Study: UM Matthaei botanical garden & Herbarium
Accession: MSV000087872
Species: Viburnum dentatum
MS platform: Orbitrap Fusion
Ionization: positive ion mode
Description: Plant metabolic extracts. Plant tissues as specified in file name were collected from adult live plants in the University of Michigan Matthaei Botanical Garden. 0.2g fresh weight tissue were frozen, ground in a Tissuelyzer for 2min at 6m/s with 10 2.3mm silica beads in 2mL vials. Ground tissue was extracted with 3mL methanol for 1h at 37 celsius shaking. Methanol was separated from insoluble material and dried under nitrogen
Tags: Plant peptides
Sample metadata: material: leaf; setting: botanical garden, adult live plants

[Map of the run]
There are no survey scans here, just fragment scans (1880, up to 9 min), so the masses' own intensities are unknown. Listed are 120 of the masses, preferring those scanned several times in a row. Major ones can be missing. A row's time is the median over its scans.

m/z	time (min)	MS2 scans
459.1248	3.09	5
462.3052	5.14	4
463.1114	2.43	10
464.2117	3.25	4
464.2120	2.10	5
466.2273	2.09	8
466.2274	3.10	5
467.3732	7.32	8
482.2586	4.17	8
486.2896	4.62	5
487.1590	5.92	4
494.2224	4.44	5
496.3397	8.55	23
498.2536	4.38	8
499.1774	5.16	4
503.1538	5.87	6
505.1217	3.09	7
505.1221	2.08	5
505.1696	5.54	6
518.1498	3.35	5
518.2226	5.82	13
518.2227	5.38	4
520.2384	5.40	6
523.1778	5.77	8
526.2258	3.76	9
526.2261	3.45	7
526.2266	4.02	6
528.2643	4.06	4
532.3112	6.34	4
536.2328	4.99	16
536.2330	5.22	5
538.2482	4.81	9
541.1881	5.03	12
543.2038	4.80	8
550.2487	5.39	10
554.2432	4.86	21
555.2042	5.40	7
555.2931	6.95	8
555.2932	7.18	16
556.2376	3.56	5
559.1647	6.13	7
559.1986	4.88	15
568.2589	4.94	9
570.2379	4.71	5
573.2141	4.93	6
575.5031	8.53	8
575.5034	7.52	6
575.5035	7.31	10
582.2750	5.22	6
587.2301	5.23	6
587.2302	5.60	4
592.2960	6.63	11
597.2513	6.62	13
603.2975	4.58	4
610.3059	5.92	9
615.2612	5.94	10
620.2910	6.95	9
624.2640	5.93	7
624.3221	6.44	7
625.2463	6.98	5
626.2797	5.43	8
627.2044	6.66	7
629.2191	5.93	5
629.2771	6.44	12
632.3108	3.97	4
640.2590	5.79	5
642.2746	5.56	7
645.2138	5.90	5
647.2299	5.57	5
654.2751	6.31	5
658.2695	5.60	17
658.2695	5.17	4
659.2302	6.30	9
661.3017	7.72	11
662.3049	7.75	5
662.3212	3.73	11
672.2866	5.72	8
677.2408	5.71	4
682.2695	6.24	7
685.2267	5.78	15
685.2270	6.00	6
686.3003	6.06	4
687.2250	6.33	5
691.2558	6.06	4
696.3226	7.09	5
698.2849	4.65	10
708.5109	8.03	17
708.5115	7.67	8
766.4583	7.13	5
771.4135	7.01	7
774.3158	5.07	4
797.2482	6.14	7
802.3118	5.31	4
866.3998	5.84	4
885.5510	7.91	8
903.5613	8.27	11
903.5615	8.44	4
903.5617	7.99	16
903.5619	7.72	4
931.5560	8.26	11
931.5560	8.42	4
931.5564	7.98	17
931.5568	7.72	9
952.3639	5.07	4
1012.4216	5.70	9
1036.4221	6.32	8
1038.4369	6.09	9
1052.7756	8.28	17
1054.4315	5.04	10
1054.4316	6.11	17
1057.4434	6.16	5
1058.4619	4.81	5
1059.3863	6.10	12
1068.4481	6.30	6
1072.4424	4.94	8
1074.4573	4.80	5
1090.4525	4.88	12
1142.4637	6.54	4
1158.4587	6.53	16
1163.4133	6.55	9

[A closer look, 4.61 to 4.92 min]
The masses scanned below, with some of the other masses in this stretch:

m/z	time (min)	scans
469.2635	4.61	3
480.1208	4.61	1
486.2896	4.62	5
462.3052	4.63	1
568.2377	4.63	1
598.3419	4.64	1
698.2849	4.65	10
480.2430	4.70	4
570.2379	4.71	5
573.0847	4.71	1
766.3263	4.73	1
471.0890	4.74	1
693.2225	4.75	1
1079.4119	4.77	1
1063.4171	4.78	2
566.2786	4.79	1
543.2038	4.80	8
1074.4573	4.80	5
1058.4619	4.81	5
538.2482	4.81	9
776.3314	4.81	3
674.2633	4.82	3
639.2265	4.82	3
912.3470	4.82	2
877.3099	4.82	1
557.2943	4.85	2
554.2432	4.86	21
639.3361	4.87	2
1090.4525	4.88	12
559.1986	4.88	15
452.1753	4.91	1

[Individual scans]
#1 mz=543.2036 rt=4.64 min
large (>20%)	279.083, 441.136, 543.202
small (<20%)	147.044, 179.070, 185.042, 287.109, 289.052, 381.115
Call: C23H36NaO13+; most likely C23H36O13 as [M+Na]+. No structure assigned. Confidence 0.93. Class: Prenol lipids.
Peak assignments:
147.044 = C9H7O2+
185.042 = C6H10NaO5+
279.083 = C12H16NaO6+
287.109 = C11H20NaO7+
289.052 = C9H14NaO9+
381.115 = C16H22NaO9+
441.136 = C18H26NaO11+
543.202 = C23H36NaO13+ precursor

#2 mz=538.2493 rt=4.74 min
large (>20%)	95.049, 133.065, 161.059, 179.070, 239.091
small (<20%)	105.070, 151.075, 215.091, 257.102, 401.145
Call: Comes out with scan 1, and together they fit one molecule, C23H36O13, as [M+Na]+ there and [M+NH4]+ here. The ion is then C23H40NO13+.
Peak assignments:
95.049 = C6H7O+
105.070 = C8H9+
133.065 = C9H9O+
151.075 = C9H11O2+
215.091 = C10H15O5+
239.091 = C12H15O5+
257.102 = C12H17O6+

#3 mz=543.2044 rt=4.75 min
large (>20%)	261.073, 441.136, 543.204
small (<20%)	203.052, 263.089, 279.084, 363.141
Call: C23H36O13, [M+Na]+, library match (level 2). SMILES CC(=O)OCC1(O)C(O)CC2C(COC3OC(CO)C(O)C(O)C3O)=COC(OC(=O)CC(C)C)C21 Isomers are not excluded. Belongs to Prenol lipids.
Peak assignments:
203.052 = C6H12NaO6+
261.073 = C12H14NaO5+
263.089 = C12H16NaO5+
279.084 = C12H16NaO6+
363.141 = C17H24NaO7+
441.136 = C18H26NaO11+
543.204 = C23H36NaO13+ precursor

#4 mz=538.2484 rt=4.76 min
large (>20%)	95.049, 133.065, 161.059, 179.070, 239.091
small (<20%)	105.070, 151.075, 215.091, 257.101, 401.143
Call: Comes out with scan 3, and together they fit one molecule, C23H36O13, as [M+Na]+ there and [M+NH4]+ here. The ion is then C23H40NO13+.
Peak assignments:
95.049 = C6H7O+
105.070 = C8H9+
133.065 = C9H9O+
151.075 = C9H11O2+
215.091 = C10H15O5+
239.091 = C12H15O5+
257.101 = C12H17O6+

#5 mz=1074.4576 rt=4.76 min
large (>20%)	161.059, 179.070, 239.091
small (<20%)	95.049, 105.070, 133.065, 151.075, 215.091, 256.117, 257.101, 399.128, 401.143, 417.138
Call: Tentative composition C54H68N5O18+. Another ion of the same compound would help confirm this. Confidence 0.53.
Peak assignments:
95.049 = C6H7O+
105.070 = C8H9+
133.065 = C9H9O+
151.075 = C9H11O2+
215.091 = C10H15O5+
239.091 = C12H15O5+
256.117 = C12H18NO5+
257.101 = C12H17O6+

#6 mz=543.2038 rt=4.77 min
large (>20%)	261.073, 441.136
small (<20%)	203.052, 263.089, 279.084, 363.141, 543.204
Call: C23H36O13, [M+Na]+, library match (level 2). SMILES O(CC1(O)C(O)CC2C(COC3OC(CO)C(O)C(O)C3O)=COC(OC(=O)CC(C)C)C21)C(C)=O Stereochemistry is not determined. Compound class: Prenol lipids.
Peak assignments:
203.052 = C6H12NaO6+
261.073 = C12H14NaO5+
263.089 = C12H16NaO5+
279.084 = C12H16NaO6+
363.141 = C17H24NaO7+
441.136 = C18H26NaO11+
543.204 = C23H36NaO13+ precursor

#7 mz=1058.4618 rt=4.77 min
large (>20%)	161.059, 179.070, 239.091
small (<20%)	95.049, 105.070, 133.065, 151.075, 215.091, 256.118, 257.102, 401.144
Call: C46H76NO26+; most likely C23H36O13 as [2M+NH4]+. No structure assigned. Confidence 0.91. Class: Prenol lipids. Another ion of the same compound would help confirm this.
Peak assignments:
95.049 = C6H7O+
105.070 = C8H9+
133.065 = C9H9O+
151.075 = C9H11O2+
215.091 = C10H15O5+
239.091 = C12H15O5+
256.118 = C12H18NO5+
257.102 = C12H17O6+
401.144 = C18H25O10+

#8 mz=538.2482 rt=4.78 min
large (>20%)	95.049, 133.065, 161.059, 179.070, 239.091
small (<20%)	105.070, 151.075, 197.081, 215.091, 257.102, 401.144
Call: Elutes with scan 3, and the two masses fit one molecule, C23H36O13, as [M+Na]+ there and [M+NH4]+ here. That would make the ion C23H40NO13+.
Peak assignments:
95.049 = C6H7O+
105.070 = C8H9+
133.065 = C9H9O+
151.075 = C9H11O2+
197.081 = C10H13O4+
215.091 = C10H15O5+
239.091 = C12H15O5+
257.102 = C12H17O6+

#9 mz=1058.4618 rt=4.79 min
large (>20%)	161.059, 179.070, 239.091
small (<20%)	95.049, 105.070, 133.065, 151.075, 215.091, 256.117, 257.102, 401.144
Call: C46H76NO26+; most likely C23H36O13 as [2M+NH4]+. No structure assigned. Confidence 0.91. Class: Prenol lipids. Another ion of the same compound would help confirm this.
Peak assignments:
95.049 = C6H7O+
105.070 = C8H9+
133.065 = C9H9O+
151.075 = C9H11O2+
215.091 = C10H15O5+
239.091 = C12H15O5+
257.102 = C12H17O6+
401.144 = C18H25O10+

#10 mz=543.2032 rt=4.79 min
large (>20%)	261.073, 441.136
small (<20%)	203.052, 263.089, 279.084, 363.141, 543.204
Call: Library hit: CC(=O)OCC1(O)C(O)CC2C(COC3OC(CO)C(O)C(O)C3O)=COC(OC(=O)CC(C)C)C21; C23H36O13; [M+Na]+. Regioisomers cannot be ruled out by MS2. (Prenol lipids).
Peak assignments:
203.052 = C6H12NaO6+
261.073 = C12H14NaO5+
263.089 = C12H16NaO5+
279.084 = C12H16NaO6+
363.141 = C17H24NaO7+
441.136 = C18H26NaO11+
543.204 = C23H36NaO13+ precursor

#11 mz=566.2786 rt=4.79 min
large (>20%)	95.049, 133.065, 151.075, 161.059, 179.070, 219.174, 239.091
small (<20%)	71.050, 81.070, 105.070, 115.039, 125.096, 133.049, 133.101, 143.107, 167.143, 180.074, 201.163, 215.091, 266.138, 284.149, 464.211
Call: Tentative composition C25H44NO13+. Confidence 0.84.
Peak assignments:
71.050 = C4H7O+
81.070 = C6H9+
95.049 = C6H7O+
105.070 = C8H9+
115.039 = C5H7O3+
125.096 = C8H13O+
133.049 = C5H9O4+
133.065 = C9H9O+
133.101 = C10H13+
143.107 = C8H15O2+
151.075 = C9H11O2+
167.143 = C11H19O+
201.163 = C15H21+
215.091 = C10H15O5+
219.174 = C15H23O+
239.091 = C12H15O5+
266.138 = C14H20NO4+
284.149 = C14H22NO5+
Chance of each structure for C25H40O13 [M+NH4]+:
CCCC(=O)OCC1OC(OCC2=COC(OC(=O)CC(C)C)C3C2CC(O)C3(O)CO)C(O)C(O)C1O (in silico) (0.11)
none of these (0.89)

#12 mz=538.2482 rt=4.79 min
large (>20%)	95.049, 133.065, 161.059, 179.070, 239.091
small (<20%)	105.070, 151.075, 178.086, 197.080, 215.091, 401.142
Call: Comes out with scan 3, and the two masses fit one molecule, C23H36O13, as [M+Na]+ there and [M+NH4]+ here. So this ion is probably C23H40NO13+.
Peak assignments:
95.049 = C6H7O+
105.070 = C8H9+
133.065 = C9H9O+
151.075 = C9H11O2+
178.086 = C10H12NO2+
197.080 = C10H13O4+
215.091 = C10H15O5+
239.091 = C12H15O5+

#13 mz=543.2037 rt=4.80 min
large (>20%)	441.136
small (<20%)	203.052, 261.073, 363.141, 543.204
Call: C23H36O13, [M+Na]+, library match (level 2). SMILES OC1C(OCC2=COC(OC(=O)CC(C)C)C3C2CC(O)C3(O)COC(C)=O)OC(CO)C(O)C1O A positional isomer or stereoisomer could give the same spectrum. Compound class: Lipids and lipid-like molecules > Prenol lipids.
Peak assignments:
203.052 = C6H12NaO6+
261.073 = C12H14NaO5+
363.141 = C17H24NaO7+
441.136 = C18H26NaO11+
543.204 = C23H36NaO13+ precursor

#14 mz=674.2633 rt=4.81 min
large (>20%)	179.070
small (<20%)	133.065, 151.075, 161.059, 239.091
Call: C30H44NO16+; most likely C30H40O16 as [M+NH4]+. No structure assigned. Confidence 0.92. Class: Prenol lipids.
Peak assignments:
133.065 = C9H9O+
151.075 = C9H11O2+
239.091 = C12H15O5+

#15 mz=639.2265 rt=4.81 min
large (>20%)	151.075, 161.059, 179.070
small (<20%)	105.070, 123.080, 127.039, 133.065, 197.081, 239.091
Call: Comes out with scan 14, and the two masses fit one molecule, C30H40O16, as [M+NH4]+ there and [M+H-H2O]+ here. The ion is then C30H39O15+.
Peak assignments:
105.070 = C8H9+
123.080 = C8H11O+
127.039 = C6H7O3+
133.065 = C9H9O+
151.075 = C9H11O2+
197.081 = C10H13O4+
239.091 = C12H15O5+

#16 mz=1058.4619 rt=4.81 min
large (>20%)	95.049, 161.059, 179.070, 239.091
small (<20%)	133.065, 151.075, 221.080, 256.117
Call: C46H76NO26+; most likely C23H36O13 as [2M+NH4]+. No structure assigned. Confidence 0.90. Class: Prenol lipids. Another ion of the same compound would help confirm this.
Peak assignments:
95.049 = C6H7O+
133.065 = C9H9O+
151.075 = C9H11O2+
221.080 = C12H13O4+
239.091 = C12H15O5+
256.117 = C12H18NO5+

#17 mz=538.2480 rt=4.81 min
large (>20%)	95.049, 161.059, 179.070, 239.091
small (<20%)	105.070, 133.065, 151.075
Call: Comes out with scan 3, and the two masses fit one molecule, C23H36O13, as [M+Na]+ there and [M+NH4]+ here. So this ion is probably C23H40NO13+.
Peak assignments:
95.049 = C6H7O+
105.070 = C8H9+
133.065 = C9H9O+
151.075 = C9H11O2+
239.091 = C12H15O5+

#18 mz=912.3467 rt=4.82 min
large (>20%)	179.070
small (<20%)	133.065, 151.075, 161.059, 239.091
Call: C42H58NO21+; most likely C42H54O21 as [M+NH4]+. No structure assigned. Confidence 0.86.
Peak assignments:
133.065 = C9H9O+
151.075 = C9H11O2+
239.091 = C12H15O5+

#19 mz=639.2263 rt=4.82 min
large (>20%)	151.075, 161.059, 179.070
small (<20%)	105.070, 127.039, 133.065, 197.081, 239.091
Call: Comes out with scan 14, and together they fit one molecule, C30H40O16, as [M+NH4]+ there and [M+H-H2O]+ here. So this ion is probably C30H39O15+.
Peak assignments:
105.070 = C8H9+
127.039 = C6H7O3+
133.065 = C9H9O+
151.075 = C9H11O2+
197.081 = C10H13O4+
239.091 = C12H15O5+

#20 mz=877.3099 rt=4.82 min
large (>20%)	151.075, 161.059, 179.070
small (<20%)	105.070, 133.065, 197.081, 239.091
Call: Elutes with scan 18, and the two masses fit one molecule, C42H54O21, as [M+NH4]+ there and [M+H-H2O]+ here. That would make the ion C42H53O20+.
Peak assignments:
105.070 = C8H9+
133.065 = C9H9O+
151.075 = C9H11O2+
197.081 = C10H13O4+
239.091 = C12H15O5+

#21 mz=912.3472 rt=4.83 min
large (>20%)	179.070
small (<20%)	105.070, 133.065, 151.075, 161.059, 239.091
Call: C42H58NO21+; most likely C42H54O21 as [M+NH4]+. No structure assigned. Confidence 0.86.
Peak assignments:
105.070 = C8H9+
133.065 = C9H9O+
151.075 = C9H11O2+
239.091 = C12H15O5+

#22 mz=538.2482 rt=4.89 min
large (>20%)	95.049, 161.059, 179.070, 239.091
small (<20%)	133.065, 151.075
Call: Elutes with scan 3, and together they fit one molecule, C23H36O13, as [M+Na]+ there and [M+NH4]+ here. So this ion is probably C23H40NO13+.
Peak assignments:
95.049 = C6H7O+
133.065 = C9H9O+
151.075 = C9H11O2+
239.091 = C12H15O5+

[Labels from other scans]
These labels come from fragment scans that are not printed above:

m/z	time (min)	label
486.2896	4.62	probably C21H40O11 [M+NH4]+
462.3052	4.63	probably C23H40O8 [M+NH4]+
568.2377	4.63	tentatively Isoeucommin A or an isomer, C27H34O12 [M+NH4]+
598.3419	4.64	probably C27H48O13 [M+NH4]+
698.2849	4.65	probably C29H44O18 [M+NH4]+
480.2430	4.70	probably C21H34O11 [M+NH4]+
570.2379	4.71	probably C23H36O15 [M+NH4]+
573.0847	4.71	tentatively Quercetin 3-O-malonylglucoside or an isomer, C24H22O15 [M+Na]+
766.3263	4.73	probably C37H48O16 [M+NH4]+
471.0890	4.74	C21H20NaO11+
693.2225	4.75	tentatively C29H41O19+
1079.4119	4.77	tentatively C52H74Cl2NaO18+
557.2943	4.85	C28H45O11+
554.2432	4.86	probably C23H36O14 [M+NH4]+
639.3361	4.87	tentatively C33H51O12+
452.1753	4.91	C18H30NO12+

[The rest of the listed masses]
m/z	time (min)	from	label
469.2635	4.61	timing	probably [M+H]+ of the molecule that gives 486.2896 (C21H40O11)
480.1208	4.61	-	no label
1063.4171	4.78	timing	probably [2M+Na]+ of the molecule that gives 543.2038 (C23H36O13)
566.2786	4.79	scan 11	tentatively C25H44NO13+
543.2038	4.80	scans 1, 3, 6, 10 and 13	putatively CC(=O)OCC1(O)C(O)CC2C(COC3OC(CO)C(O)C(O)C3O)=COC(OC(=O)CC(C)C)C21 or an isomer, C23H36O13 [M+Na]+
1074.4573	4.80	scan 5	tentatively C54H68N5O18+
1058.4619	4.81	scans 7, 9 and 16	probably C23H36O13 [2M+NH4]+
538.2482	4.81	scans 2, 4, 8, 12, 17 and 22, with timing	probably [M+NH4]+ of the molecule that gives 543.2038 (C23H36O13)
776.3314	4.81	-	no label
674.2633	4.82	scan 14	probably C30H40O16 [M+NH4]+
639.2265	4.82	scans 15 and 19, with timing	probably [M+H-H2O]+ of the molecule that gives 674.2633 (C30H40O16)
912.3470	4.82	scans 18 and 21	probably C42H54O21 [M+NH4]+
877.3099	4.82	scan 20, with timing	probably [M+H-H2O]+ of the molecule that gives 912.3470 (C42H54O21)
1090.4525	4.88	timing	probably [2M+NH4]+ of the molecule that gives 554.2432 (C23H36O14)
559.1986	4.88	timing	probably [M+Na]+ of the molecule that gives 554.2432 (C23H36O14)

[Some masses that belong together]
- At 4.62 min, 2 masses probably come from one molecule, C21H40O11: 486.2896 [M+NH4]+ and 469.2635 [M+H]+.
- At 4.80 min, 3 masses probably come from one molecule, putatively CC(=O)OCC1(O)C(O)CC2C(COC3OC(CO)C(O)C(O)C3O)=COC(OC(=O)CC(C)C)C21 or an isomer (C23H36O13): 543.2038 [M+Na]+, 538.2482 [M+NH4]+ and 1063.4171 [2M+Na]+.
- At 4.82 min, 2 masses probably come from one molecule, C30H40O16: 674.2633 [M+NH4]+ and 639.2265 [M+H-H2O]+.
- At 4.82 min, 2 masses probably come from one molecule, C42H54O21: 912.3470 [M+NH4]+ and 877.3099 [M+H-H2O]+.
- At 4.86 min, 3 masses probably come from one molecule, C23H36O14: 554.2432 [M+NH4]+, 559.1986 [M+Na]+ and 1090.4525 [2M+NH4]+.